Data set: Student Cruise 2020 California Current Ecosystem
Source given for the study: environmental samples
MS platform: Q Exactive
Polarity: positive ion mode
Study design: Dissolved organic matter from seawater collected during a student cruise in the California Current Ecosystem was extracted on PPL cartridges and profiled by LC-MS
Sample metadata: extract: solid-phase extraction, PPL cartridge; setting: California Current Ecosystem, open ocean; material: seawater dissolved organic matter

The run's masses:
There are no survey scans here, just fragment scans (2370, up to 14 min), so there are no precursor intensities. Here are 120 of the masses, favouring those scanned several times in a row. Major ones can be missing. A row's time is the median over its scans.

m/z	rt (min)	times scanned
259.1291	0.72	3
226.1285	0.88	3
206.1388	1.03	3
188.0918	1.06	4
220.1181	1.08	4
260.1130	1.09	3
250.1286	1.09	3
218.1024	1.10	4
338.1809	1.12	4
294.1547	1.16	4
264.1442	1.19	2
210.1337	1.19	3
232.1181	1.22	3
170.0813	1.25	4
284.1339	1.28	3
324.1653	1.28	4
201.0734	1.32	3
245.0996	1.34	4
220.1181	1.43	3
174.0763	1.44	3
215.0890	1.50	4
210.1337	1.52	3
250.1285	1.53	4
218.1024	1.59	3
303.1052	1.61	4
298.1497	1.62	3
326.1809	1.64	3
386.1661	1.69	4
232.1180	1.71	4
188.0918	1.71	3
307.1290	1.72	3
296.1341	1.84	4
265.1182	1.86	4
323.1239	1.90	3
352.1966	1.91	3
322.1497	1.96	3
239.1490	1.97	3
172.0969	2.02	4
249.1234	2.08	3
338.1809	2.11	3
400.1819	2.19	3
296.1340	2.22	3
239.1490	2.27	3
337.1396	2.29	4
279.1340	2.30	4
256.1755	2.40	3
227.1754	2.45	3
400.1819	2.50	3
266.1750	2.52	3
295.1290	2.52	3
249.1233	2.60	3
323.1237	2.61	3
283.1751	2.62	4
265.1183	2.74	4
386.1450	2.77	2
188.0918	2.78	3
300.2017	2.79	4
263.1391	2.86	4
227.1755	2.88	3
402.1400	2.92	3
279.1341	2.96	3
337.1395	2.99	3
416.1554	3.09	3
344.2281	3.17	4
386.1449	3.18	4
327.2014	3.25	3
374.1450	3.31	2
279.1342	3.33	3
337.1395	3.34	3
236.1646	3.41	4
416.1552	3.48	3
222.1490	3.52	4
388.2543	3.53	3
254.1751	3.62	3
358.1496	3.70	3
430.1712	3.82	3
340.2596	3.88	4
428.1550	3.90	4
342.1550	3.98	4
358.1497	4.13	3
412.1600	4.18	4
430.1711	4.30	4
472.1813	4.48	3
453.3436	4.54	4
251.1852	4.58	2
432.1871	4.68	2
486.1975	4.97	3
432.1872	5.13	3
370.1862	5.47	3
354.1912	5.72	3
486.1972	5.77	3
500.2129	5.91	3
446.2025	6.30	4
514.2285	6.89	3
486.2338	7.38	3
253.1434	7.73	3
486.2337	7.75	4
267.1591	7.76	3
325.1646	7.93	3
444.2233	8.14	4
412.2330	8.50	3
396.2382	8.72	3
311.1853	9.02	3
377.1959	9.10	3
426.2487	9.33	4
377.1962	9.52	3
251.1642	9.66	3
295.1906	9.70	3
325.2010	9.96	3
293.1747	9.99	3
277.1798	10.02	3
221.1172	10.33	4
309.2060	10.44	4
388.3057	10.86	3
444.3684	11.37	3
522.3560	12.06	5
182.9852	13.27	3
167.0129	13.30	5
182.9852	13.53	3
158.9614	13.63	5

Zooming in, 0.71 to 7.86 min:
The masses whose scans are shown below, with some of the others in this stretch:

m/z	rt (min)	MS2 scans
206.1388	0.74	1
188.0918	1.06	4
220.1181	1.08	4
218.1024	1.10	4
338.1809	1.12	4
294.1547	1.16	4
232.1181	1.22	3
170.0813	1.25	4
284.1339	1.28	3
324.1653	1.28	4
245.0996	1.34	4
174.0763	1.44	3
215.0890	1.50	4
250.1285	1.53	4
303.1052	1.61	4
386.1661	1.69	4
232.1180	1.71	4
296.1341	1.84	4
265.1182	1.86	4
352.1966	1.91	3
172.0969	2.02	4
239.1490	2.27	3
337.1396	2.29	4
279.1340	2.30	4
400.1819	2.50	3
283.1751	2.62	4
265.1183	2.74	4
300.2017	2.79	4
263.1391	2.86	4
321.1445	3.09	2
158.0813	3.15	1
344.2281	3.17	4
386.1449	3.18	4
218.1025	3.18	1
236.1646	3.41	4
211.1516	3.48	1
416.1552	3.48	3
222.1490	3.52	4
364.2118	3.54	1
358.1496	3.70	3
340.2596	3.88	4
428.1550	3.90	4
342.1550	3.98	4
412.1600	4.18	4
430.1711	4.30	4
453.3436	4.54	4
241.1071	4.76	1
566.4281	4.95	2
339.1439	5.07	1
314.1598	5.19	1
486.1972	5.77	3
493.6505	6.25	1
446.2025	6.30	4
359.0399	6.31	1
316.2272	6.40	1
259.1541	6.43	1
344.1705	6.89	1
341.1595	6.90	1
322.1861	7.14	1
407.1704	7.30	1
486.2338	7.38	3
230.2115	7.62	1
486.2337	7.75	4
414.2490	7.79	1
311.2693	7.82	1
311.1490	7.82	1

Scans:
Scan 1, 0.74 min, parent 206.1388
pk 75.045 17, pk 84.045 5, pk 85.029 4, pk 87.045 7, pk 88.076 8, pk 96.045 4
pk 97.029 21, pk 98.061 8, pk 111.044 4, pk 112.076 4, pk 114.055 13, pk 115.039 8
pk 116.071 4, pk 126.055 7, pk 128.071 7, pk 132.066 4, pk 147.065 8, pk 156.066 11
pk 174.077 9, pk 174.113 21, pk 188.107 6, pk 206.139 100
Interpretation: Tentatively 4-(dimethylamino)-2-methoxy-6-methyloxane-3,5-diol, COC1OC(C)C(O)C(N(C)C)C1O or a related isomer (C9H19NO4, [M+H]+).
Possible structures for C9H19NO4 [M+H]+ (probability): 4-(dimethylamino)-2-methoxy-6-methyloxane-3,5-diol, COC1OC(C)C(O)C(N(C)C)C1O (0.17); other (0.83)
Peak assignments: 206.139 C9H20NO4+ (precursor); 174.113 C8H16NO3+ (loss of CH4O); 147.065 C6H11O4+ (loss of C3H9N); 132.066 C5H10NO3+ (loss of C4H10O); 128.071 C6H10NO2+; 126.055 C6H8NO2+; 116.071 C5H10NO2+ (loss of C4H10O2); 112.076 C6H10NO+; 111.044 C6H7O2+; 98.061 C5H8NO+; 97.029 C5H5O2+; 96.045 C5H6NO+; 88.076 C4H10NO+ (loss of C5H10O3); 87.045 C4H7O2+ (loss of C5H13NO2); 85.029 C4H5O2+; 84.045 C4H6NO+; 75.045 C3H7O2+ (loss of C6H13NO2)

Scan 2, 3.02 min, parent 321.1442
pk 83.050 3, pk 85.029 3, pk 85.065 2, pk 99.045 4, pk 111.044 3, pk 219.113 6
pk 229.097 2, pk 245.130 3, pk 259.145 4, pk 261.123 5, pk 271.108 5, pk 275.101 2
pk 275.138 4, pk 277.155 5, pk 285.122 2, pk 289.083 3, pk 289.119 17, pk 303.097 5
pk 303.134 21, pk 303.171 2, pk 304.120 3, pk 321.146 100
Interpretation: The ion is C16H21N2O5+.
Peak assignments: 321.146 C16H21N2O5+ (precursor); 304.120 C16H18NO5+ (loss of NH3); 289.119 C15H17N2O4+ (loss of CH4O); 277.155 C15H21N2O3+ (loss of CO2); 259.145 C15H19N2O2+ (loss of CH2O3); 245.130 C14H17N2O2+ (loss of C2H4O3); 229.097 C13H13N2O2+ (loss of C3H8O3); 219.113 C12H15N2O2+ (loss of C4H6O3); 111.044 C6H7O2+; 99.045 C5H7O2+; 85.065 C5H9O+; 85.029 C4H5O2+; 83.050 C5H7O+

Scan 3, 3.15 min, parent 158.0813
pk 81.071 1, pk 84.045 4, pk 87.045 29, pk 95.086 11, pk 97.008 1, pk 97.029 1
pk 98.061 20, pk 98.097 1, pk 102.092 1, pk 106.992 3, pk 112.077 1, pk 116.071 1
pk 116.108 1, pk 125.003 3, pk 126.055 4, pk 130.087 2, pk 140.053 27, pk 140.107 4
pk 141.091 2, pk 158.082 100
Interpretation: The ion is C7H12NO3+.
Peak assignments: 158.082 C7H12NO3+ (precursor); 130.087 C6H12NO2+ (loss of CO); 126.055 C6H8NO2+ (loss of CH4O); 102.092 C5H12NO+ (loss of C2O2); 98.061 C5H8NO+ (loss of C2H4O2); 87.045 C4H7O2+ (loss of C3H5NO); 84.045 C4H6NO+ (loss of C3H6O2); 81.071 C6H9+ (loss of CH3NO3)

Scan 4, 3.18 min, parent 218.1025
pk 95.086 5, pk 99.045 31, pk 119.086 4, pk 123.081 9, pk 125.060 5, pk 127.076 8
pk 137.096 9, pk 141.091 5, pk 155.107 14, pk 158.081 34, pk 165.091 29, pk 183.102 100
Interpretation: The ion is C9H16NO5+. Much of the strong signal is not assigned to this ion.

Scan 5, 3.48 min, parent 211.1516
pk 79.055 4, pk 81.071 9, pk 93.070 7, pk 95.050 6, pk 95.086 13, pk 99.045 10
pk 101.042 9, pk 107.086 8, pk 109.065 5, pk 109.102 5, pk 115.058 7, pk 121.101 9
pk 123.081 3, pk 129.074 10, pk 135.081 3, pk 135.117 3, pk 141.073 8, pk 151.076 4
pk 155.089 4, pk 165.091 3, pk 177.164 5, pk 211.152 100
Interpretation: The ion is C13H23S+.
Peak assignments: 211.152 C13H23S+ (precursor); 177.164 C13H21+ (loss of H2S); 155.089 C9H15S+ (loss of C4H8); 141.073 C8H13S+ (loss of C5H10); 135.117 C10H15+ (loss of C3H8S); 129.074 C7H13S+ (loss of C6H10); 121.101 C9H13+ (loss of C4H10S); 115.058 C6H11S+ (loss of C7H12); 109.102 C8H13+ (loss of C5H10S); 107.086 C8H11+ (loss of C5H12S); 101.042 C5H9S+ (loss of C8H14); 95.086 C7H11+ (loss of C6H12S); 93.070 C7H9+ (loss of C6H14S); 81.071 C6H9+ (loss of C7H14S); 79.055 C6H7+ (loss of C7H16S)

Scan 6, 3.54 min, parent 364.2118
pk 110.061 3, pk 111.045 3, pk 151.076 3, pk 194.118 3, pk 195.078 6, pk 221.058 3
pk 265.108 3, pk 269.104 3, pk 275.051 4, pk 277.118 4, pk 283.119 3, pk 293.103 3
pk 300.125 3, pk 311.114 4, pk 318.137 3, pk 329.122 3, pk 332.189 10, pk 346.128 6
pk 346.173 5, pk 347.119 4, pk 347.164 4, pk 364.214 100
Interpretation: Best ion formula, uncertain: C20H30NO5+. This scan alone may not settle the call.

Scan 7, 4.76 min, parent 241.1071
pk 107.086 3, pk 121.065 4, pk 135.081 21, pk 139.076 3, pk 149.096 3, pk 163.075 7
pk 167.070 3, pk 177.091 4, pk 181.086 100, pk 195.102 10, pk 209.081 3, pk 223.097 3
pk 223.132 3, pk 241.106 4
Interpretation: Likely formula C12H16O5 ([M+H]+, ion C12H17O5+).
Peak assignments: 241.106 C12H17O5+ (precursor); 195.102 C11H15O3+ (loss of CH2O2); 181.086 C10H13O3+ (loss of C2H4O2); 163.075 C10H11O2+ (loss of C2H6O3); 135.081 C9H11O+ (loss of C3H6O4); 121.065 C8H9O+ (loss of C4H8O4)

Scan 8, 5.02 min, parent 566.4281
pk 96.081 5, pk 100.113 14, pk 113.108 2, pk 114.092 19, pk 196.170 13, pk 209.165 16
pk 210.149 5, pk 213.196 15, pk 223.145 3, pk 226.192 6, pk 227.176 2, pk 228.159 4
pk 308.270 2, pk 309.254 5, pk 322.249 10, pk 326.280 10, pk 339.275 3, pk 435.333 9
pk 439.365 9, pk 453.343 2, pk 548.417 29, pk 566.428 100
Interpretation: Likely formula C30H55N5O5 ([M+H]+, ion C30H56N5O5+). Likely class: Lactams.
Peak assignments: 566.428 C30H56N5O5+ (precursor); 548.417 C30H54N5O4+ (loss of H2O); 439.365 C24H47N4O3+ (loss of C6H9NO2); 435.333 C24H43N4O3+ (loss of C6H13NO2); 309.254 C18H33N2O2+; 308.270 C18H34N3O+; 228.159 C12H22NO3+; 227.176 C12H23N2O2+; 226.192 C12H24N3O+; 223.145 C12H19N2O2+; 213.196 C12H25N2O+; 210.149 C12H20NO2+; 209.165 C12H21N2O+; 196.170 C12H22NO+; 114.092 C6H12NO+; 113.108 C6H13N2+; 100.113 C6H14N+; 96.081 C6H10N+

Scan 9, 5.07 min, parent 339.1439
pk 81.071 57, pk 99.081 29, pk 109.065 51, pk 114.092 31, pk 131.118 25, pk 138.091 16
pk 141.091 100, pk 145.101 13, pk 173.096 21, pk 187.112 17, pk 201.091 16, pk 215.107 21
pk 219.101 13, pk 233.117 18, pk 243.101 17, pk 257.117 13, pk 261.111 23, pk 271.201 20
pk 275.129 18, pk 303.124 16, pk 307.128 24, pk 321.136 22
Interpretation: Likely formula C17H22O7 ([M+H]+, ion C17H23O7+).
Peak assignments: 303.124 C17H19O5+ (loss of 2 H2O); 275.129 C16H19O4+ (loss of CH2O2 + H2O); 257.117 C16H17O3+; 215.107 C14H15O2+ (loss of C3H8O5); 201.091 C13H13O2+ (loss of C4H10O5); 187.112 C13H15O+ (loss of C4H8O6); 173.096 C12H13O+ (loss of C5H10O6); 145.101 C11H13+ (loss of C6H10O7); 141.091 C8H13O2+ (loss of C9H10O5); 109.065 C7H9O+; 99.081 C6H11O+; 81.071 C6H9+

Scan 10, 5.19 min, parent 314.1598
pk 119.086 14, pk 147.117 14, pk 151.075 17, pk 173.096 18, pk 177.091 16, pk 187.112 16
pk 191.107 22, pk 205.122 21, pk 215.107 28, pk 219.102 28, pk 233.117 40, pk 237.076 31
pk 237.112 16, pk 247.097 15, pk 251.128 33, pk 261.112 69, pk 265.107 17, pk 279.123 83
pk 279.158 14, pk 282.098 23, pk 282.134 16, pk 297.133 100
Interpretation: Likely formula C15H20O6 ([M+NH4]+, ion C15H24NO6+).
Peak assignments: 282.134 C14H20NO5+ (loss of CH4O); 279.123 C15H19O5+ (loss of H2O + NH3); 265.107 C14H17O5+; 261.112 C15H17O4+ (loss of 2 H2O + NH3); 251.128 C14H19O4+ (loss of CH5NO2); 247.097 C14H15O4+; 237.076 C12H13O5+; 233.117 C14H17O3+; 219.102 C13H15O3+; 215.107 C14H15O2+; 205.122 C13H17O2+ (loss of C2H7NO4); 191.107 C12H15O2+ (loss of C3H9NO4); 187.112 C13H15O+; 177.091 C11H13O2+ (loss of C4H11NO4); 173.096 C12H13O+; 151.075 C9H11O2+ (loss of C6H13NO4); 147.117 C11H15+ (loss of C4H9NO6); 119.086 C9H11+ (loss of C6H13NO6)

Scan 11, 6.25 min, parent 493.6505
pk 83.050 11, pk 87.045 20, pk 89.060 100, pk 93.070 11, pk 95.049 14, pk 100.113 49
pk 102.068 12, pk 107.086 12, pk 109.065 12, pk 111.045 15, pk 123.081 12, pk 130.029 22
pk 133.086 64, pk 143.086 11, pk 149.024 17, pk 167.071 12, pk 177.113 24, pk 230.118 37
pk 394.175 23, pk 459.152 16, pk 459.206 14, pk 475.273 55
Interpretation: By mass alone: 167.071 C9H11O3+, 143.086 C11H11+, 133.086 C6H13O3+, 123.081 C8H11O+, 111.045 C6H7O2+, 109.065 C7H9O+, 107.086 C8H11+, 100.113 C6H14N+, 95.049 C6H7O+, 93.070 C7H9+, 89.060 C4H9O2+, 87.045 C4H7O2+, 83.050 C5H7O+. Commonly read as 133.086 (polyethylene glycol unit), 89.060 (polyethylene glycol unit), though other structures fit. No formula scored well. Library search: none.

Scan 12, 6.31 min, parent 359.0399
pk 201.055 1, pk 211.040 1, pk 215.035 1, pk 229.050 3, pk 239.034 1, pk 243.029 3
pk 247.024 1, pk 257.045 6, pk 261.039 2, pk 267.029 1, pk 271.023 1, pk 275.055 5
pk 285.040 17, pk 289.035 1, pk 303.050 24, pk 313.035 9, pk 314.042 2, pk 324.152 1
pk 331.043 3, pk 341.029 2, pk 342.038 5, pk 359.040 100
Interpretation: Likely formula C17H10O9 ([M+H]+, ion C17H11O9+).
Peak assignments: 359.040 C17H11O9+ (precursor); 342.038 C17H10O8+•; 341.029 C17H9O8+ (loss of H2O); 313.035 C16H9O7+ (loss of CH2O2); 303.050 C15H11O7+ (loss of C2O2); 289.035 C14H9O7+ (loss of C3H2O2); 285.040 C15H9O6+ (loss of C2H2O3); 275.055 C14H11O6+ (loss of C3O3); 261.039 C13H9O6+ (loss of C4H2O3); 257.045 C14H9O5+ (loss of C3H2O4); 247.024 C12H7O6+ (loss of C5H4O3); 243.029 C13H7O5+ (loss of C4H4O4); 229.050 C13H9O4+ (loss of C4H2O5)

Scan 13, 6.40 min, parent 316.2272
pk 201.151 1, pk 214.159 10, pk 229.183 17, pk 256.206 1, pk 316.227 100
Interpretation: The ion is C20H30NO2+.
Peak assignments: 316.227 C20H30NO2+ (precursor); 229.183 C16H23N+•; 214.159 C15H20N+ (loss of C5H10O2)

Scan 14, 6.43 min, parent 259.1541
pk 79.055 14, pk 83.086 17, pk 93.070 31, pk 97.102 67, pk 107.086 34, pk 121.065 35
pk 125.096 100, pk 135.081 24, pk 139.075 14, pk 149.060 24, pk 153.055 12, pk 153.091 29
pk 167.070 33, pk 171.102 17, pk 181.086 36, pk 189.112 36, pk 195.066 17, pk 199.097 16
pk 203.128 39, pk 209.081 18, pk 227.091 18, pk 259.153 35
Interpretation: The ion is C13H23O5+.
Possible structures for C13H22O5 [M+H]+ (probability): O=C(O)CCCCCCCC(=O)OCC=CCO (in silico) (0.06); 10-(oxiran-2-ylmethoxy)-10-oxodecanoic acid, O=C(O)CCCCCCCCC(=O)OCC1CO1 (0.06); other (0.88)
Peak assignments: 259.153 C13H23O5+ (precursor); 203.128 C10H19O4+ (loss of C3H4O); 199.097 C10H15O4+ (loss of C3H8O); 189.112 C9H17O4+ (loss of C4H6O); 181.086 C10H13O3+; 171.102 C9H15O3+ (loss of C4H8O2); 153.091 C9H13O2+ (loss of C4H10O3); 139.075 C8H11O2+ (loss of C5H12O3); 135.081 C9H11O+; 125.096 C8H13O+ (loss of C5H10O4); 121.065 C8H9O+; 107.086 C8H11+ (loss of C5H12O5); 97.102 C7H13+ (loss of C6H10O5); 93.070 C7H9+ (loss of C6H14O5); 83.086 C6H11+ (loss of C7H12O5); 79.055 C6H7+ (loss of C7H16O5)

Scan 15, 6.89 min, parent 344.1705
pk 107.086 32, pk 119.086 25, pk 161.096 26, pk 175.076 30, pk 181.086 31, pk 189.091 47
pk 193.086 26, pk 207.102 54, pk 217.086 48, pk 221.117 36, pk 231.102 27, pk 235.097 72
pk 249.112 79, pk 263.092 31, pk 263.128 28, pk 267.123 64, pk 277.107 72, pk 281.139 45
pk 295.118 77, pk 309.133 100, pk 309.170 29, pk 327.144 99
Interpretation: Likely formula C16H22O7 ([M+NH4]+, ion C16H26NO7+).
Peak assignments: 309.133 C16H21O6+ (loss of H2O + NH3); 295.118 C15H19O6+; 281.139 C15H21O5+ (loss of CH5NO2); 277.107 C15H17O5+; 267.123 C14H19O5+ (loss of C2H7NO2); 263.128 C15H19O4+; 263.092 C14H15O5+; 249.112 C14H17O4+; 235.097 C13H15O4+; 231.102 C14H15O3+; 221.117 C13H17O3+ (loss of C3H9NO4); 217.086 C13H13O3+; 207.102 C12H15O3+ (loss of C4H11NO4); 193.086 C11H13O3+ (loss of C5H13NO4); 189.091 C12H13O2+; 181.086 C10H13O3+ (loss of C6H13NO4); 175.076 C11H11O2+; 161.096 C11H13O+ (loss of C5H13NO6); 119.086 C9H11+; 107.086 C8H11+

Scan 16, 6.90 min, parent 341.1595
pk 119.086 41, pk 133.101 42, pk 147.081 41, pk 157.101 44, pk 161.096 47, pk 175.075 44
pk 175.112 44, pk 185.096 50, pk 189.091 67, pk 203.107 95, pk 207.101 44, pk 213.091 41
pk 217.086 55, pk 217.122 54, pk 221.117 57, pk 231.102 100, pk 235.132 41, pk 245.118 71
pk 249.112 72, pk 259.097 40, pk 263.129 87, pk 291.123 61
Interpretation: Likely formula C17H24O7 ([M+H]+, ion C17H25O7+).
Peak assignments: 291.123 C16H19O5+; 263.129 C15H19O4+ (loss of C2H6O3); 259.097 C15H15O4+; 249.112 C14H17O4+ (loss of C3H8O3); 245.118 C15H17O3+; 231.102 C14H15O3+; 221.117 C13H17O3+ (loss of C4H8O4); 217.122 C14H17O2+ (loss of C3H8O5); 213.091 C14H13O2+; 207.101 C12H15O3+ (loss of C5H10O4); 203.107 C13H15O2+ (loss of C4H10O5); 189.091 C12H13O2+ (loss of C5H12O5); 185.096 C13H13O+; 175.112 C12H15O+ (loss of C5H10O6); 175.075 C11H11O2+ (loss of C6H14O5); 161.096 C11H13O+ (loss of C6H12O6); 157.101 C12H13+ (loss of C5H12O7); 147.081 C10H11O+ (loss of C7H14O6); 133.101 C10H13+; 119.086 C9H11+

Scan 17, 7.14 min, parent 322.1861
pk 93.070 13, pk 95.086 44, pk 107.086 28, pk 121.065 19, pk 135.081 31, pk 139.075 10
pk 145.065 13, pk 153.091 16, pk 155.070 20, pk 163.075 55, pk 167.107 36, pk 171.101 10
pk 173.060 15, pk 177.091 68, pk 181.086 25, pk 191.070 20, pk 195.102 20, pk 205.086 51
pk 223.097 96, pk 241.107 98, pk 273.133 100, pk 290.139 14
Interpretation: Likely formula C14H24O7 ([M+NH4]+, ion C14H28NO7+).
Peak assignments: 273.133 C13H21O6+; 241.107 C12H17O5+; 223.097 C12H15O4+; 205.086 C12H13O3+; 195.102 C11H15O3+; 191.070 C11H11O3+; 177.091 C11H13O2+; 173.060 C11H9O2+; 171.101 C9H15O3+ (loss of C5H13NO4); 167.107 C10H15O2+; 163.075 C10H11O2+; 155.070 C8H11O3+; 153.091 C9H13O2+; 145.065 C10H9O+; 139.075 C8H11O2+; 135.081 C9H11O+; 121.065 C8H9O+; 107.086 C8H11+; 95.086 C7H11+; 93.070 C7H9+

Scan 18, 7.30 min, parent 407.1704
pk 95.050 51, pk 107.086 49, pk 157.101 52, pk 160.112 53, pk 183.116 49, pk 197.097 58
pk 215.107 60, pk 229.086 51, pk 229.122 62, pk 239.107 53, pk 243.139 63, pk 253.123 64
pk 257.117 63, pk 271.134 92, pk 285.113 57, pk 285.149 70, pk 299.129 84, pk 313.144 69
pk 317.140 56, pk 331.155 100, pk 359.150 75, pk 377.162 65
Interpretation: Best ion formula, uncertain: C21H27O8+.
Peak assignments: 377.162 C20H25O7+ (loss of CH2O); 359.150 C20H23O6+ (loss of CH4O2); 331.155 C19H23O5+ (loss of C2H4O3); 317.140 C18H21O5+ (loss of C3H6O3); 313.144 C19H21O4+ (loss of C2H6O4); 299.129 C18H19O4+ (loss of C3H8O4); 285.149 C18H21O3+ (loss of C3H6O5); 285.113 C17H17O4+ (loss of C4H10O4); 271.134 C17H19O3+ (loss of C4H8O5); 257.117 C16H17O3+ (loss of C5H10O5); 253.123 C17H17O2+ (loss of C4H10O6); 243.139 C16H19O2+ (loss of C5H8O6); 239.107 C16H15O2+ (loss of C5H12O6); 229.122 C15H17O2+ (loss of C6H10O6); 215.107 C14H15O2+ (loss of C7H12O6); 197.097 C14H13O+; 157.101 C12H13+; 107.086 C8H11+; 95.050 C6H7O+

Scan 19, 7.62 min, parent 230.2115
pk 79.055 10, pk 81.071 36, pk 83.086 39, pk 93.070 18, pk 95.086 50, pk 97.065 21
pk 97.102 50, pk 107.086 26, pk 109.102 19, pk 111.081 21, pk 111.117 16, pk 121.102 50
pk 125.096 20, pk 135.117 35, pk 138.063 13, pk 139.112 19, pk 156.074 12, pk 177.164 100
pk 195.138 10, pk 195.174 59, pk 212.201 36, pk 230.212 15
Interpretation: Likely formula C13H27NO2 ([M+H]+, ion C13H28NO2+).
Possible structures for C13H27NO2 [M+H]+ (probability): NC(=O)CCCCCCCCCCCCO (in silico) (0.07); 13-amino-tridecanoic acid, NCCCCCCCCCCCCC(=O)O (0.05); 12-aminotridecanoic acid, CC(N)CCCCCCCCCCC(=O)O (0.05); other (0.83)
Peak assignments: 230.212 C13H28NO2+ (precursor); 212.201 C13H26NO+ (loss of H2O); 195.174 C13H23O+ (loss of H2O + NH3); 177.164 C13H21+ (loss of 2 H2O + NH3); 135.117 C10H15+; 125.096 C8H13O+; 121.102 C9H13+; 111.117 C8H15+ (loss of C5H13NO2); 111.081 C7H11O+; 109.102 C8H13+; 107.086 C8H11+; 97.102 C7H13+ (loss of C6H15NO2); 97.065 C6H9O+; 95.086 C7H11+; 93.070 C7H9+; 83.086 C6H11+ (loss of C7H17NO2); 81.071 C6H9+; 79.055 C6H7+

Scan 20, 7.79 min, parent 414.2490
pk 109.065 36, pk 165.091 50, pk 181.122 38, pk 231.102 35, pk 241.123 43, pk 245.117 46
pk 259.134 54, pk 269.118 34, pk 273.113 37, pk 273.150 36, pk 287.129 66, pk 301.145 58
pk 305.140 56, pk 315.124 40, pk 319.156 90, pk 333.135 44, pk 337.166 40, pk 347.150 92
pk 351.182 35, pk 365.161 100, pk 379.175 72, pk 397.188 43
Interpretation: Best ion formula, uncertain: C21H36NO7+. The call may need more than this one scan. Much of the strong signal is not assigned to this ion.

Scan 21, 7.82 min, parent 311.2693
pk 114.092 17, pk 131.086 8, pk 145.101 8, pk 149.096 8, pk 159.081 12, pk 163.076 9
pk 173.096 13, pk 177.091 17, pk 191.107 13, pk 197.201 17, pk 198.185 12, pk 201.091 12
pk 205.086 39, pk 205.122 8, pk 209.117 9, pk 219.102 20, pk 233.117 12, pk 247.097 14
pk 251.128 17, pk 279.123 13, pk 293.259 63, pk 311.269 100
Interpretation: Best ion formula, uncertain: C18H35N2O2+. This scan alone may not settle the call.

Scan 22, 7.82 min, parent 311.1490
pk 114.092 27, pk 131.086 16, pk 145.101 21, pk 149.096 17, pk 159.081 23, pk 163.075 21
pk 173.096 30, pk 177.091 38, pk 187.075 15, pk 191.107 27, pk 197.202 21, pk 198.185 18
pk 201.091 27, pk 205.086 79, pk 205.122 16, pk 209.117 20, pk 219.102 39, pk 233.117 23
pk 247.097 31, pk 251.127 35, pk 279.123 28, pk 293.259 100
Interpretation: Likely formula C16H22O6 ([M+H]+, ion C16H23O6+).
Possible structures for C16H22O6 [M+H]+ (probability): COC(=O)CCc1oc(CCCC(C)=O)c(C)c1C(=O)OC (0.15); trimethyl 6,7-dimethylidenecyclooctane-1,1,4-tricarboxylate, C=C1CC(C(=O)OC)CCC(C(=O)OC)(C(=O)OC)CC1=C (0.03); other (0.82)
Peak assignments: 279.123 C15H19O5+ (loss of CH4O); 247.097 C14H15O4+; 233.117 C14H17O3+ (loss of C2H6O3); 219.102 C13H15O3+ (loss of C3H8O3); 205.086 C12H13O3+ (loss of C4H10O3); 201.091 C13H13O2+; 191.107 C12H15O2+ (loss of C4H8O4); 177.091 C11H13O2+ (loss of C5H10O4); 173.096 C12H13O+ (loss of C4H10O5); 163.075 C10H11O2+ (loss of C6H12O4); 159.081 C11H11O+ (loss of C5H12O5); 149.096 C10H13O+ (loss of C6H10O5); 145.101 C11H13+ (loss of C5H10O6); 131.086 C10H11+ (loss of C6H12O6)

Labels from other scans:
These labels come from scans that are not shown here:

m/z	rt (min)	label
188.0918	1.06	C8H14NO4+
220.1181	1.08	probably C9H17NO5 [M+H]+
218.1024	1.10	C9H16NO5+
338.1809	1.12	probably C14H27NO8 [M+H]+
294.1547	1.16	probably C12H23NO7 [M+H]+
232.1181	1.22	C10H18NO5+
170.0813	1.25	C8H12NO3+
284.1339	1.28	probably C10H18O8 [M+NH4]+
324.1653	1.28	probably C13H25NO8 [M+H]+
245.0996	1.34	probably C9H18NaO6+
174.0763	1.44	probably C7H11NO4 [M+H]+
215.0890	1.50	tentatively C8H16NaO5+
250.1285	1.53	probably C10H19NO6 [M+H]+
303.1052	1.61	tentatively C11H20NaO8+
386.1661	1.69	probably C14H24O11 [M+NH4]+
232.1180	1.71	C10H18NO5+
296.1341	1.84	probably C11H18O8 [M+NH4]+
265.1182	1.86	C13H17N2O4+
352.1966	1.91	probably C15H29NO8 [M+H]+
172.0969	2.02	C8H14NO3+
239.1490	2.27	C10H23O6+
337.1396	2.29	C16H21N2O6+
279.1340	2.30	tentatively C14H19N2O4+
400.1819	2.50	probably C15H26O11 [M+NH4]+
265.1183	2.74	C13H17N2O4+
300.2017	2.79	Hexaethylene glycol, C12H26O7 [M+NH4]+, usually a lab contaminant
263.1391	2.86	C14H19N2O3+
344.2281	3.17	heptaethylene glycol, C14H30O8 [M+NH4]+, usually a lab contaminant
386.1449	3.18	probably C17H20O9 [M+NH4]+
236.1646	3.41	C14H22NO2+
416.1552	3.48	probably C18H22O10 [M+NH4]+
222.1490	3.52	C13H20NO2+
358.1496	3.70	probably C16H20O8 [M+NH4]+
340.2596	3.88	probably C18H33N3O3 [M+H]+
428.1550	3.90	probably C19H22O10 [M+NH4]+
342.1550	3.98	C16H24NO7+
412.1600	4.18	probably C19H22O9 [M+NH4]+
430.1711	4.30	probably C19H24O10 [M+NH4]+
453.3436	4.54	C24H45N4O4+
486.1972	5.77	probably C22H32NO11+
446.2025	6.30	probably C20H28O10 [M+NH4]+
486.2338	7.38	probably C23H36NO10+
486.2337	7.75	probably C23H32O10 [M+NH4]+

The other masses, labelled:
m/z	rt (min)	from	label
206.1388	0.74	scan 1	tentatively 4-(dimethylamino)-2-methoxy-6-methyloxane-3,5-diol or an isomer, C9H19NO4 [M+H]+
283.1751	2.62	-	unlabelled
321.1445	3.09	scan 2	C16H21N2O5+
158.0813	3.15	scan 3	C7H12NO3+
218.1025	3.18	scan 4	probably C9H16NO5+ (the spectrum may be mixed)
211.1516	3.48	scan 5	C13H23S+
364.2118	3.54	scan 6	tentatively C20H30NO5+
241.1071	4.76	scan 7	probably C12H16O5 [M+H]+
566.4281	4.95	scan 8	probably C30H55N5O5 [M+H]+
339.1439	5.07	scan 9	probably C17H22O7 [M+H]+
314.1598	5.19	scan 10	probably C15H20O6 [M+NH4]+
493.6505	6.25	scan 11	unlabelled
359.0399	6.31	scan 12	probably C17H10O9 [M+H]+
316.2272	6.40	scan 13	C20H30NO2+
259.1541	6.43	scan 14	C13H23O5+
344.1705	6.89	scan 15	probably C16H22O7 [M+NH4]+
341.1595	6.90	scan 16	probably C17H24O7 [M+H]+
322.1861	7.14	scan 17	probably C14H24O7 [M+NH4]+
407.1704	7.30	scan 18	tentatively C21H27O8+
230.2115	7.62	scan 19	probably C13H27NO2 [M+H]+
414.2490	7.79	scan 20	tentatively C21H36NO7+ (the spectrum may be mixed)
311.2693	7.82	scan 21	tentatively C18H35N2O2+
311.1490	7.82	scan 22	probably C16H22O6 [M+H]+